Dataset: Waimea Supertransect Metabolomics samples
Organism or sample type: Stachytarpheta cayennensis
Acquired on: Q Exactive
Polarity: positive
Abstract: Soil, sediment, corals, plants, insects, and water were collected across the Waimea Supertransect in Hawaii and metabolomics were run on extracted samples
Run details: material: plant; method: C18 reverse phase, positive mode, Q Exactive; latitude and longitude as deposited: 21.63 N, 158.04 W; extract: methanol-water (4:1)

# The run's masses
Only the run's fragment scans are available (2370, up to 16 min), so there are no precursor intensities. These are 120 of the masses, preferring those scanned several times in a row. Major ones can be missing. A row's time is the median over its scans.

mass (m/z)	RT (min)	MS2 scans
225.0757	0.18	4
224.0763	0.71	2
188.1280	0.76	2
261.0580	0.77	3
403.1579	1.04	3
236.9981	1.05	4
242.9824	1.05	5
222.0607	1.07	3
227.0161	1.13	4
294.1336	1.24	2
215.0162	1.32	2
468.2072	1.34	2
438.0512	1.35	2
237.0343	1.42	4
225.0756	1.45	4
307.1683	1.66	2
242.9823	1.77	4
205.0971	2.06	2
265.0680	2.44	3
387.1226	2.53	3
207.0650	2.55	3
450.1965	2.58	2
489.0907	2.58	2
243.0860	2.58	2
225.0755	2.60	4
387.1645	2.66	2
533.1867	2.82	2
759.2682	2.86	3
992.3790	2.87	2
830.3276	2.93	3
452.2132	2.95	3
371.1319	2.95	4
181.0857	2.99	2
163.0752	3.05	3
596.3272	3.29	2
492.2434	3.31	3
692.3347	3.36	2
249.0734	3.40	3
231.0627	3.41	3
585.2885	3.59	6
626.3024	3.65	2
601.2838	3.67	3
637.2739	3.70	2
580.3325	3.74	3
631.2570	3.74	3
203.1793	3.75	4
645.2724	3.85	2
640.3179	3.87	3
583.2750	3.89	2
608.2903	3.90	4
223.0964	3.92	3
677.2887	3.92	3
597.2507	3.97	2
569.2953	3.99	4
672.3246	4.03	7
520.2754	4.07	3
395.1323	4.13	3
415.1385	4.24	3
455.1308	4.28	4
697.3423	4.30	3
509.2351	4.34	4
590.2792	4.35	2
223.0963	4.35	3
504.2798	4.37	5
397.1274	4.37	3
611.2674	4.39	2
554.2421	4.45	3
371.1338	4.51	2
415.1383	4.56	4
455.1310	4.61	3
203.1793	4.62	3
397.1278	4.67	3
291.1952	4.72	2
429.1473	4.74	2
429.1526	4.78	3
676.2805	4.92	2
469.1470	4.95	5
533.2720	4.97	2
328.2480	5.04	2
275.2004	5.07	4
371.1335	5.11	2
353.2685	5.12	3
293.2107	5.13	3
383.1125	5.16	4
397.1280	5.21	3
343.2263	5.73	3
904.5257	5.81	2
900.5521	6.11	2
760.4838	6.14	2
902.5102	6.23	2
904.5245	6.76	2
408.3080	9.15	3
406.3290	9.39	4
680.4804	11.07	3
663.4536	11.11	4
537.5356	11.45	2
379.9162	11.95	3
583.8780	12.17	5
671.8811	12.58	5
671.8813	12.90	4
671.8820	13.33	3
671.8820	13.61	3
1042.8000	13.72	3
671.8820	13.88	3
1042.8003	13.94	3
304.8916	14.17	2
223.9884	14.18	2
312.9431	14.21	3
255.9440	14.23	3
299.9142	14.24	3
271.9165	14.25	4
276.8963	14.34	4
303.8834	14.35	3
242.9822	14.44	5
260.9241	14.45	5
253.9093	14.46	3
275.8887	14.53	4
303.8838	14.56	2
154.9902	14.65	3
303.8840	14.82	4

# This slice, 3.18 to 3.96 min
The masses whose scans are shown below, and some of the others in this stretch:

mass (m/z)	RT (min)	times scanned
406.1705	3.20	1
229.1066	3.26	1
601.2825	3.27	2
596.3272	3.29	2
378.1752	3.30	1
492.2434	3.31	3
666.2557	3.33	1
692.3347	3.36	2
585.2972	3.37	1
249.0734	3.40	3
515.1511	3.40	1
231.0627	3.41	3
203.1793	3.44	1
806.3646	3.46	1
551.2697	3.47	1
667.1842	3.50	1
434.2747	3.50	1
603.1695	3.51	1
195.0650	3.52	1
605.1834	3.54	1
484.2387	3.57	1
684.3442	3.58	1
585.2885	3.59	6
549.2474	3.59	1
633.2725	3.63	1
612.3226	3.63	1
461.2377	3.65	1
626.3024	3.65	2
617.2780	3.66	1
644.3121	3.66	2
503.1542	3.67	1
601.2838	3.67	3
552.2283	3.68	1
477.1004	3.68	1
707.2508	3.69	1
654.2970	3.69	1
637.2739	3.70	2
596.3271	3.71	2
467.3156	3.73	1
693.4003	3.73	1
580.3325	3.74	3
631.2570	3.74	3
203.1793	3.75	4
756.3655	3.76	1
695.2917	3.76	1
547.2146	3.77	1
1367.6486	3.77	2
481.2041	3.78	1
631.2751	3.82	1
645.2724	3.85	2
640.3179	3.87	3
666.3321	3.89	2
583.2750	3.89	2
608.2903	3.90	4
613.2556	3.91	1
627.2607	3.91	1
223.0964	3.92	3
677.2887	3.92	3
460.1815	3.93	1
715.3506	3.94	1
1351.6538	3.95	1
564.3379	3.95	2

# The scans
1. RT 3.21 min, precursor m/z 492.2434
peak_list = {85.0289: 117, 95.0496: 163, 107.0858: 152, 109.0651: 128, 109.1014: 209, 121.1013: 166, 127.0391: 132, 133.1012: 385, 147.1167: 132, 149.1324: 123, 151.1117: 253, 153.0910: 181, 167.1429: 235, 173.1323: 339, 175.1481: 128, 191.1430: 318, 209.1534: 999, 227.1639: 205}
Ion C22H38NO11+, likely [M+NH4]+ of C22H34O11; structure open.
Annotated peaks: 227.1639 C13H23O3+; 209.1534 C13H21O2+; 191.1430 C13H19O+; 175.1481 C13H19+; 173.1323 C13H17+; 167.1429 C11H19O+; 153.0910 C9H13O2+; 151.1117 C10H15O+; 149.1324 C11H17+; 147.1167 C11H15+; 133.1012 C10H13+; 127.0391 C6H7O3+; 121.1013 C9H13+; 109.1014 C8H13+; 109.0651 C7H9O+; 107.0858 C8H11+; 95.0496 C6H7O+; 85.0289 C4H5O2+

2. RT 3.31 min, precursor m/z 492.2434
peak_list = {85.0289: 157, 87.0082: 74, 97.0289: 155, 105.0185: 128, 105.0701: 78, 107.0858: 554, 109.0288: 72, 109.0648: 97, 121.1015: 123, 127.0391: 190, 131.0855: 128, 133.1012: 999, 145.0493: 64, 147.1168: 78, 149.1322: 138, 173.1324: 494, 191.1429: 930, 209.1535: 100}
Ion C22H38NO11+, likely [M+NH4]+ of C22H34O11; structure open.
Annotated peaks: 209.1535 C13H21O2+; 191.1429 C13H19O+; 173.1324 C13H17+; 149.1322 C11H17+; 147.1168 C11H15+; 145.0493 C6H9O4+; 133.1012 C10H13+; 131.0855 C10H11+; 127.0391 C6H7O3+; 121.1015 C9H13+; 109.0648 C7H9O+; 109.0288 C6H5O2+; 107.0858 C8H11+; 105.0701 C8H9+; 105.0185 C3H5O4+; 97.0289 C5H5O2+; 87.0082 C3H3O3+; 85.0289 C4H5O2+

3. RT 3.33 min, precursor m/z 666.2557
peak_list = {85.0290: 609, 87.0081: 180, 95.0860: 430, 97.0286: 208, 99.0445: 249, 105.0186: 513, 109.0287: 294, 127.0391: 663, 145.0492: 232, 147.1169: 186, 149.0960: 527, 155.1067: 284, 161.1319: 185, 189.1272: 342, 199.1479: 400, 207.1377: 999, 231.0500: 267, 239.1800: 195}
Small ions: 155.1067 C9H15O2+, 149.0960 C10H13O+, 147.1169 C11H15+, 127.0391 C6H7O3+, 109.0287 C6H5O2+, 105.0186 C3H5O4+, 99.0445 C5H7O2+, 97.0286 C5H5O2+, 95.0860 C7H11+, 87.0081 C3H3O3+. No confident formula. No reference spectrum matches.

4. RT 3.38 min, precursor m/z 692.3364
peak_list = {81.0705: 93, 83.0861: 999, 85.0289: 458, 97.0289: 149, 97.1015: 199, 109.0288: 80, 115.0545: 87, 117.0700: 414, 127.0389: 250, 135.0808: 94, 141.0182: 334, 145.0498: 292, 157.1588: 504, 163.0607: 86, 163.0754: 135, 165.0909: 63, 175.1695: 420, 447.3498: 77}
Ion C28H54NO18+, likely [M+NH4]+ of C28H50O18; structure open.
Annotated peaks: 175.1695 C10H23O2+; 165.0909 C10H13O2+; 163.0754 C10H11O2+; 163.0607 C6H11O5+; 157.1588 C10H21O+; 145.0498 C6H9O4+; 141.0182 C6H5O4+; 135.0808 C9H11O+; 127.0389 C6H7O3+; 117.0700 C9H9+; 115.0545 C9H7+; 109.0288 C6H5O2+; 97.1015 C7H13+; 97.0289 C5H5O2+; 85.0289 C4H5O2+; 83.0861 C6H11+; 81.0705 C6H9+

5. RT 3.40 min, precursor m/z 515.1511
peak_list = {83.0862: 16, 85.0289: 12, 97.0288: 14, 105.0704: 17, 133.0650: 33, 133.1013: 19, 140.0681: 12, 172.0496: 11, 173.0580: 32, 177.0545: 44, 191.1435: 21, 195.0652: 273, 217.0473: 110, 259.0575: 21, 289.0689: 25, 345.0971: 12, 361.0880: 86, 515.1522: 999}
Small ions: 133.1013 C10H13+, 97.0288 C5H5O2+. No confident formula. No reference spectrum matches.

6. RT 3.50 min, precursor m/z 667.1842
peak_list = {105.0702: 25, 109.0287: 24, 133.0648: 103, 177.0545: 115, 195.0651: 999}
Formula candidates: C28H36NaO17+, score 0.84; C25H40KO18+, score 0.11. Top candidate: [M+Na]+ of C28H36O17. If C28H36NaO17+: fragments: 195.0651 C10H11O4+, 177.0545 C10H9O3+, 133.0648 C9H9O+. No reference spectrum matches.

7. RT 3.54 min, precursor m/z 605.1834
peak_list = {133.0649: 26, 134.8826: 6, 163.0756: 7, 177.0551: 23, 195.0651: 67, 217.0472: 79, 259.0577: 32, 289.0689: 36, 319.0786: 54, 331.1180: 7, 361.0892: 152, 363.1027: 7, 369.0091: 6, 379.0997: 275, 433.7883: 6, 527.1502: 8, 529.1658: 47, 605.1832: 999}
Ion C27H34NaO14+, likely [M+Na]+ of C27H34O14; structure open.
Annotated peaks: 605.1832 C27H34NaO14+ precursor; 379.0997 C16H20NaO9+; 361.0892 C16H18NaO8+; 319.0786 C14H16NaO7+; 289.0689 C13H14NaO6+; 259.0577 C12H12NaO5+; 217.0472 C10H10NaO4+; 195.0651 C10H11O4+; 177.0551 C10H9O3+; 133.0649 C9H9O+

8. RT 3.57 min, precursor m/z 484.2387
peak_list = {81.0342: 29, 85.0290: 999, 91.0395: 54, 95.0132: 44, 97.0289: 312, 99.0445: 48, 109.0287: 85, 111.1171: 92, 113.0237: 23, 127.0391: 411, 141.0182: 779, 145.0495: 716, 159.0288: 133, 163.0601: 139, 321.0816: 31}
Ion C20H38NO12+, likely [M+NH4]+ of C20H34O12; structure open.
Annotated peaks: 163.0601 C6H11O5+; 159.0288 C6H7O5+; 145.0495 C6H9O4+; 141.0182 C6H5O4+; 127.0391 C6H7O3+; 111.1171 C8H15+; 109.0287 C6H5O2+; 99.0445 C5H7O2+; 97.0289 C5H5O2+; 95.0132 C5H3O2+; 91.0395 C3H7O3+; 85.0290 C4H5O2+

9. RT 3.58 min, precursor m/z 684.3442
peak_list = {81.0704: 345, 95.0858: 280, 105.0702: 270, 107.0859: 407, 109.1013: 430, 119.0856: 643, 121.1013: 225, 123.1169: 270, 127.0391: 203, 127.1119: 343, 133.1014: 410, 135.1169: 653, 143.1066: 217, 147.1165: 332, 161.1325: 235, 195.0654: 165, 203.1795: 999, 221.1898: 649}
Ion C30H54NO16+, likely [M+NH4]+ of C30H50O16; structure open.
Annotated peaks: 221.1898 C15H25O+; 203.1795 C15H23+; 195.0654 C10H11O4+; 161.1325 C12H17+; 147.1165 C11H15+; 143.1066 C8H15O2+; 135.1169 C10H15+; 133.1014 C10H13+; 127.1119 C8H15O+; 127.0391 C6H7O3+; 123.1169 C9H15+; 121.1013 C9H13+; 119.0856 C9H11+; 109.1013 C8H13+; 107.0859 C8H11+; 105.0702 C8H9+; 95.0858 C7H11+; 81.0704 C6H9+

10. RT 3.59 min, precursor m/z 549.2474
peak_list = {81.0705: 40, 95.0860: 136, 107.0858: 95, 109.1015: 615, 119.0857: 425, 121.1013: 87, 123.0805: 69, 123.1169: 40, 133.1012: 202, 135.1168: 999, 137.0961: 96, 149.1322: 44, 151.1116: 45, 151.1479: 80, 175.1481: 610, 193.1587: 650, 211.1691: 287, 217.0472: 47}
Formula candidates: C32H37O8+, score 0.77. If C32H37O8+: assigned product ions: 211.1691 C13H23O2+, 193.1587 C13H21O+, 175.1481 C13H19+, 151.1479 C11H19+, 151.1116 C10H15O+, 149.1322 C11H17+, 137.0961 C9H13O+, 135.1168 C10H15+, 133.1012 C10H13+, 123.0805 C8H11O+, 121.1013 C9H13+, 119.0857 C9H11+, 109.1015 C8H13+, 107.0858 C8H11+, 95.0860 C7H11+, 81.0705 C6H9+. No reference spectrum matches.

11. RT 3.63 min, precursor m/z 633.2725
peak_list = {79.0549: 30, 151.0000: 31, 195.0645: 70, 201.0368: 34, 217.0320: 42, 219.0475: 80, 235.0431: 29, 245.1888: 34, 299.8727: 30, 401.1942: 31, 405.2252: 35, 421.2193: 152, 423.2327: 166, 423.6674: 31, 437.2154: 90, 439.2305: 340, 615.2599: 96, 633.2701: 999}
Formula C32H39F3N4O4S ([M+H]+), rings plus double bonds: 14. No structure assigned.
Annotated peaks: 633.2701 C32H40F3N4O4S+ precursor; 615.2599 C32H38F3N4O3S+ (H2O lost); 245.1888 C15H23N3+•

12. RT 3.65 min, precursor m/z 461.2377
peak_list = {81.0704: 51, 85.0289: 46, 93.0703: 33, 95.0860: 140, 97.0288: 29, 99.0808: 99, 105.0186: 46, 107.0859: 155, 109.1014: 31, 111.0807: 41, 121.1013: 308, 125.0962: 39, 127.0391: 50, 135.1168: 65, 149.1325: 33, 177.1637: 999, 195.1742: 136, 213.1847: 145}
Composition C22H37O10+; not identified further.
Annotated peaks: 213.1847 C13H25O2+; 195.1742 C13H23O+; 177.1637 C13H21+; 135.1168 C10H15+; 127.0391 C6H7O3+; 121.1013 C9H13+; 111.0807 C7H11O+; 107.0859 C8H11+; 105.0186 C3H5O4+; 99.0808 C6H11O+; 95.0860 C7H11+; 85.0289 C4H5O2+; 81.0704 C6H9+

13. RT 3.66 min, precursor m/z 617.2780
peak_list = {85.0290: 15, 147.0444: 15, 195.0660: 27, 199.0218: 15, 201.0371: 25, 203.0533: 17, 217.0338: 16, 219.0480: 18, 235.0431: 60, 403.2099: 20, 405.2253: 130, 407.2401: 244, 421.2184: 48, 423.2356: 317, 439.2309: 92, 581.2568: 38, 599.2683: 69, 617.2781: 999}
Ion C27H46NaO14+, likely [M+Na]+ of C27H46O14; structure open.
Annotated peaks: 617.2781 C27H46NaO14+ precursor; 599.2683 C27H44NaO13+ (H2O lost); 439.2309 C21H36NaO8+; 423.2356 C21H36NaO7+; 407.2401 C21H36NaO6+; 405.2253 C21H34NaO6+; 403.2099 C21H32NaO6+; 235.0431 C6H12NaO8+; 219.0480 C6H12NaO7+; 217.0338 C8H9O7+; 203.0533 C6H12NaO6+; 201.0371 C6H10NaO6+; 199.0218 C6H8NaO6+; 195.0660 C10H11O4+; 147.0444 C9H7O2+; 85.0290 C4H5O2+

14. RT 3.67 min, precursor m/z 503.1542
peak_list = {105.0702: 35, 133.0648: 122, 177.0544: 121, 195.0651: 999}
Composition C25H27O11+; not identified further.
Annotated peaks: 195.0651 C10H11O4+; 177.0544 C10H9O3+; 133.0648 C9H9O+

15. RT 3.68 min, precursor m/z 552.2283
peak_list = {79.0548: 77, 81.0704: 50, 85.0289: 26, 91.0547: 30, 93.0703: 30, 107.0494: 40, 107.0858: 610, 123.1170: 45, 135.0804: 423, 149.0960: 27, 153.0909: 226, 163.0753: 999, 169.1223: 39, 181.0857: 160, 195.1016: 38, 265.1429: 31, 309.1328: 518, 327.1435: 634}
Ion C23H38NO14+, likely [M+NH4]+ of C23H34O14; structure open.
Annotated peaks: 327.1435 C16H23O7+; 309.1328 C16H21O6+; 181.0857 C10H13O3+; 163.0753 C10H11O2+; 153.0909 C9H13O2+; 135.0804 C9H11O+; 123.1170 C9H15+; 107.0858 C8H11+; 107.0494 C7H7O+; 81.0704 C6H9+; 79.0548 C6H7+

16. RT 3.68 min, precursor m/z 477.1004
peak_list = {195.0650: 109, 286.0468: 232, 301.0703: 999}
[M+H]+ of C22H20O12; a weak lead is Chrysoeriol glucuronide, COc1cc(-c2cc(=O)c3c(O)cc(OC4OC(C(=O)O)C(O)C(O)C4O)cc3o2)ccc1O or something close to it. Likely class: Flavonoids.
Annotated peaks: 301.0703 C16H13O6+; 286.0468 C15H10O6+•; 195.0650 C10H11O4+
Candidates for C22H20O12 [M+H]+, with the chance of each: Chrysoeriol glucuronide, COc1cc(-c2cc(=O)c3c(O)cc(OC4OC(C(=O)O)C(O)C(O)C4O)cc3o2)ccc1O: 26%; Diosmetin 7-glucuronide, COc1ccc(-c2cc(=O)c3c(O)cc(OC4OC(C(=O)O)C(O)C(O)C4O)cc3o2)cc1O: 17%; other: 57%

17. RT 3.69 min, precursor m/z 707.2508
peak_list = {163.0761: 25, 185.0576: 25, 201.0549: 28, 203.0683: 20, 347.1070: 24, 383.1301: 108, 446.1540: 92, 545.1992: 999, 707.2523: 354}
Ion C32H44NaO16+, likely [M+Na]+ of C32H44O16; structure open.
Annotated peaks: 707.2523 C32H44NaO16+ precursor; 545.1992 C26H34NaO11+

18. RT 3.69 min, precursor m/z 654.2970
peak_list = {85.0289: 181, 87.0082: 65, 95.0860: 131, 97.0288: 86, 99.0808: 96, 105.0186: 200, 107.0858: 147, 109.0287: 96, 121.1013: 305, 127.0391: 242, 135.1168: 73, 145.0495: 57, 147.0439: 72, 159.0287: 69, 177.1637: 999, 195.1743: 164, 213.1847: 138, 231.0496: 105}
Ion C28H48NO16+, likely [M+NH4]+ of C28H44O16; structure open.
Annotated peaks: 231.0496 C9H11O7+; 213.1847 C13H25O2+; 195.1743 C13H23O+; 177.1637 C13H21+; 159.0287 C6H7O5+; 147.0439 C9H7O2+; 145.0495 C6H9O4+; 135.1168 C10H15+; 127.0391 C6H7O3+; 121.1013 C9H13+; 109.0287 C6H5O2+; 107.0858 C8H11+; 105.0186 C3H5O4+; 99.0808 C6H11O+; 97.0288 C5H5O2+; 95.0860 C7H11+; 87.0082 C3H3O3+; 85.0289 C4H5O2+

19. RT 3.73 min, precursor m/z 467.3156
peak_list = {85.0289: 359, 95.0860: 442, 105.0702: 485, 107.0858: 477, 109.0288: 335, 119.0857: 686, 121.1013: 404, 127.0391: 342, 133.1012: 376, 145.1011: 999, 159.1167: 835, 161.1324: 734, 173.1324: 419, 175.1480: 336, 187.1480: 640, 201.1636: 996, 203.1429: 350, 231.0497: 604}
Formula only (level 4): ion C30H43O4+; adduct uncertain.
Annotated peaks: 203.1429 C14H19O+; 201.1636 C15H21+; 187.1480 C14H19+; 175.1480 C13H19+; 173.1324 C13H17+; 161.1324 C12H17+; 159.1167 C12H15+; 145.1011 C11H13+; 133.1012 C10H13+; 127.0391 C6H7O3+; 121.1013 C9H13+; 119.0857 C9H11+; 109.0288 C6H5O2+; 107.0858 C8H11+; 105.0702 C8H9+; 95.0860 C7H11+; 85.0289 C4H5O2+

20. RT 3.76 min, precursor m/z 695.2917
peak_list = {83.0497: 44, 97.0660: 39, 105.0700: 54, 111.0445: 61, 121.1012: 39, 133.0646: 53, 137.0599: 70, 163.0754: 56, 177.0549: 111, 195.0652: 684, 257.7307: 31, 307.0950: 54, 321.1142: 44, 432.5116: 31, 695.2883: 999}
Small ions: 137.0599 C8H9O2+, 133.0646 C9H9O+, 121.1012 C9H13+, 111.0445 C6H7O2+, 105.0700 C8H9+, 83.0497 C5H7O+. No confident formula. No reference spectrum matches.

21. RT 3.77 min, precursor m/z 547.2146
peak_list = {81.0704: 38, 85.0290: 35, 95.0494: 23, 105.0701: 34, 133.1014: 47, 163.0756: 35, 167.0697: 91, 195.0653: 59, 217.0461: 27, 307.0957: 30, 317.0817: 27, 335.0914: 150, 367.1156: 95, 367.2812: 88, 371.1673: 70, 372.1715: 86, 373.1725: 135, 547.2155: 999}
Ion C26H36NaO11+, likely [M+Na]+ of C26H36O11; structure open.
Annotated peaks: 547.2155 C26H36NaO11+ precursor; 372.1715 C25H24O3+•; 371.1673 C16H28NaO8+; 367.1156 C19H20NaO6+; 195.0653 C10H11O4+; 167.0697 C9H11O3+; 163.0756 C10H11O2+; 133.1014 C10H13+; 105.0701 C8H9+; 95.0494 C6H7O+; 85.0290 C4H5O2+; 81.0704 C6H9+

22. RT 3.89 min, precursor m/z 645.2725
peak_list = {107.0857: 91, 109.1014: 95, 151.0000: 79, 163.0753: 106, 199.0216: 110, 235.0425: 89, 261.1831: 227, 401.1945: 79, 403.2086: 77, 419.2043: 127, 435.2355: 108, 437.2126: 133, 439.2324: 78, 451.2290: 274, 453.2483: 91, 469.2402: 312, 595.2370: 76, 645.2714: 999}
Ion C28H46NaO15+, likely [M+Na]+ of C28H46O15; structure open.
Annotated peaks: 645.2714 C28H46NaO15+ precursor; 469.2402 C22H38NaO9+; 453.2483 C24H37O8+; 439.2324 C23H35O8+; 435.2355 C22H36NaO7+; 419.2043 C21H32NaO7+; 403.2086 C21H32NaO6+; 401.1945 C21H30NaO6+; 261.1831 C15H26NaO2+; 235.0425 C6H12NaO8+; 199.0216 C6H8NaO6+; 163.0753 C10H11O2+; 151.0000 C5H4NaO4+; 109.1014 C8H13+; 107.0857 C8H11+

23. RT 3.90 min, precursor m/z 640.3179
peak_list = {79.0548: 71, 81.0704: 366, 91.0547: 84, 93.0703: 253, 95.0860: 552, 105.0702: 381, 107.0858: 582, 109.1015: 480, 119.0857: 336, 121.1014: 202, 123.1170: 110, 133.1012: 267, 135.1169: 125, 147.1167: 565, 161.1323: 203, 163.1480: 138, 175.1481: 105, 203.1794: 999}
Elutes with scan 22, and together they fit one molecule, C28H46O15, as [M+Na]+ there and [M+NH4]+ here. So this ion is probably C28H50NO15+.
Annotated peaks: 203.1794 C15H23+; 175.1481 C13H19+; 163.1480 C12H19+; 161.1323 C12H17+; 147.1167 C11H15+; 135.1169 C10H15+; 133.1012 C10H13+; 123.1170 C9H15+; 121.1014 C9H13+; 119.0857 C9H11+; 109.1015 C8H13+; 107.0858 C8H11+; 105.0702 C8H9+; 95.0860 C7H11+; 93.0703 C7H9+; 91.0547 C7H7+; 81.0704 C6H9+; 79.0548 C6H7+

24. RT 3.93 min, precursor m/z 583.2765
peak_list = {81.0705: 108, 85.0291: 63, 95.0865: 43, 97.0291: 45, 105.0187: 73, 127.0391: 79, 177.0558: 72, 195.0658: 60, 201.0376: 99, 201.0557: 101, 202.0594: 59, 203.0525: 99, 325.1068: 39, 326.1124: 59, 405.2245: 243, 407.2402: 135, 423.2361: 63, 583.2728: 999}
Small ions: 127.0391 C6H7O3+, 105.0187 C3H5O4+. No confident formula. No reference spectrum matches.

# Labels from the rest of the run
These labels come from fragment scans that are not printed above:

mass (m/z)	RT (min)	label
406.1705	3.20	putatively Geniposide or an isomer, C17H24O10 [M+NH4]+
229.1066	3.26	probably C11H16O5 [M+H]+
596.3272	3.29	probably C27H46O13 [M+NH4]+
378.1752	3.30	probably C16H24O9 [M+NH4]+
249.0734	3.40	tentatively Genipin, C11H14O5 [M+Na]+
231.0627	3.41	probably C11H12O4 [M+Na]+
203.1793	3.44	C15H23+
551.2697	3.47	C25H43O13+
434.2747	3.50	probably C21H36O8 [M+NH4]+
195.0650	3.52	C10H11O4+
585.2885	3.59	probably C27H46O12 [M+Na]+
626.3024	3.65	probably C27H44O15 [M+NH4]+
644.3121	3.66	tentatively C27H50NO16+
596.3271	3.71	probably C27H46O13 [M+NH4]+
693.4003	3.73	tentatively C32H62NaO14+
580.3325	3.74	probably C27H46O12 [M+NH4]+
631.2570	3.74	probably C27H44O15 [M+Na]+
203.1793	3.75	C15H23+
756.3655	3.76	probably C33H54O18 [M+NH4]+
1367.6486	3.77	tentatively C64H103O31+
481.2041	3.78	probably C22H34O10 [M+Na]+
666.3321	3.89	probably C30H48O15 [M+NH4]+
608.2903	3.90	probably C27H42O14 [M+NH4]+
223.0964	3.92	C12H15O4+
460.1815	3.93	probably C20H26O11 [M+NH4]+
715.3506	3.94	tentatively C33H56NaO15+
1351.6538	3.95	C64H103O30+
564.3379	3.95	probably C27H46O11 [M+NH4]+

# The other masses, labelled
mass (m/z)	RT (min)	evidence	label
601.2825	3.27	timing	probably [M+Na]+ of the molecule that gives 596.3272 (C27H46O13)
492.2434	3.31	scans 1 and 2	probably C22H34O11 [M+NH4]+
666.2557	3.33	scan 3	unlabelled
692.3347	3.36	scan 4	probably C28H50O18 [M+NH4]+
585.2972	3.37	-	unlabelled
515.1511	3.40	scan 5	unlabelled
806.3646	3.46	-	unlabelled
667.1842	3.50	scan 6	unlabelled
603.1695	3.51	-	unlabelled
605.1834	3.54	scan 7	probably C27H34O14 [M+Na]+
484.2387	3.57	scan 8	probably C20H34O12 [M+NH4]+
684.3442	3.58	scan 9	probably C30H50O16 [M+NH4]+
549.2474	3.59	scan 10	unlabelled
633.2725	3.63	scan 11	probably C32H39F3N4O4S [M+H]+
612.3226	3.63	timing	probably [M+NH4]+ of the molecule that gives 617.2780 (C27H46O14)
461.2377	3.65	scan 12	C22H37O10+
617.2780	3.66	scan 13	probably C27H46O14 [M+Na]+
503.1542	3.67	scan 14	C25H27O11+
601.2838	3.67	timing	probably [M+Na]+ of the molecule that gives 596.3271 (C27H46O13)
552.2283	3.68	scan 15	probably C23H34O14 [M+NH4]+
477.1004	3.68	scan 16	tentatively Chrysoeriol glucuronide or an isomer, C22H20O12 [M+H]+
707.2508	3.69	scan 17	probably C32H44O16 [M+Na]+
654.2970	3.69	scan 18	probably C28H44O16 [M+NH4]+
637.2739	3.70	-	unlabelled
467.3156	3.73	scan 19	C30H43O4+
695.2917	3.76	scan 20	unlabelled
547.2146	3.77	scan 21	probably C26H36O11 [M+Na]+
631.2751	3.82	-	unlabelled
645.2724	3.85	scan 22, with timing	probably [M+Na]+ of the molecule that gives 640.3179 (C28H46O15)
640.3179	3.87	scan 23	probably C28H46O15 [M+NH4]+
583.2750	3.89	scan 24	unlabelled
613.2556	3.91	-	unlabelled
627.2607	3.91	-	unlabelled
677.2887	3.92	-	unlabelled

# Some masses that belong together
- At 3.29 min, 2 masses probably come from one molecule, C27H46O13: 596.3272 [M+NH4]+ and 601.2825 [M+Na]+.
- At 3.66 min, 2 masses probably come from one molecule, C27H46O14: 617.2780 [M+Na]+ and 612.3226 [M+NH4]+.
- At 3.71 min, 2 masses probably come from one molecule, C27H46O13: 596.3271 [M+NH4]+ and 601.2838 [M+Na]+.
- At 3.87 min, 2 masses probably come from one molecule, C28H46O15: 640.3179 [M+NH4]+ and 645.2724 [M+Na]+.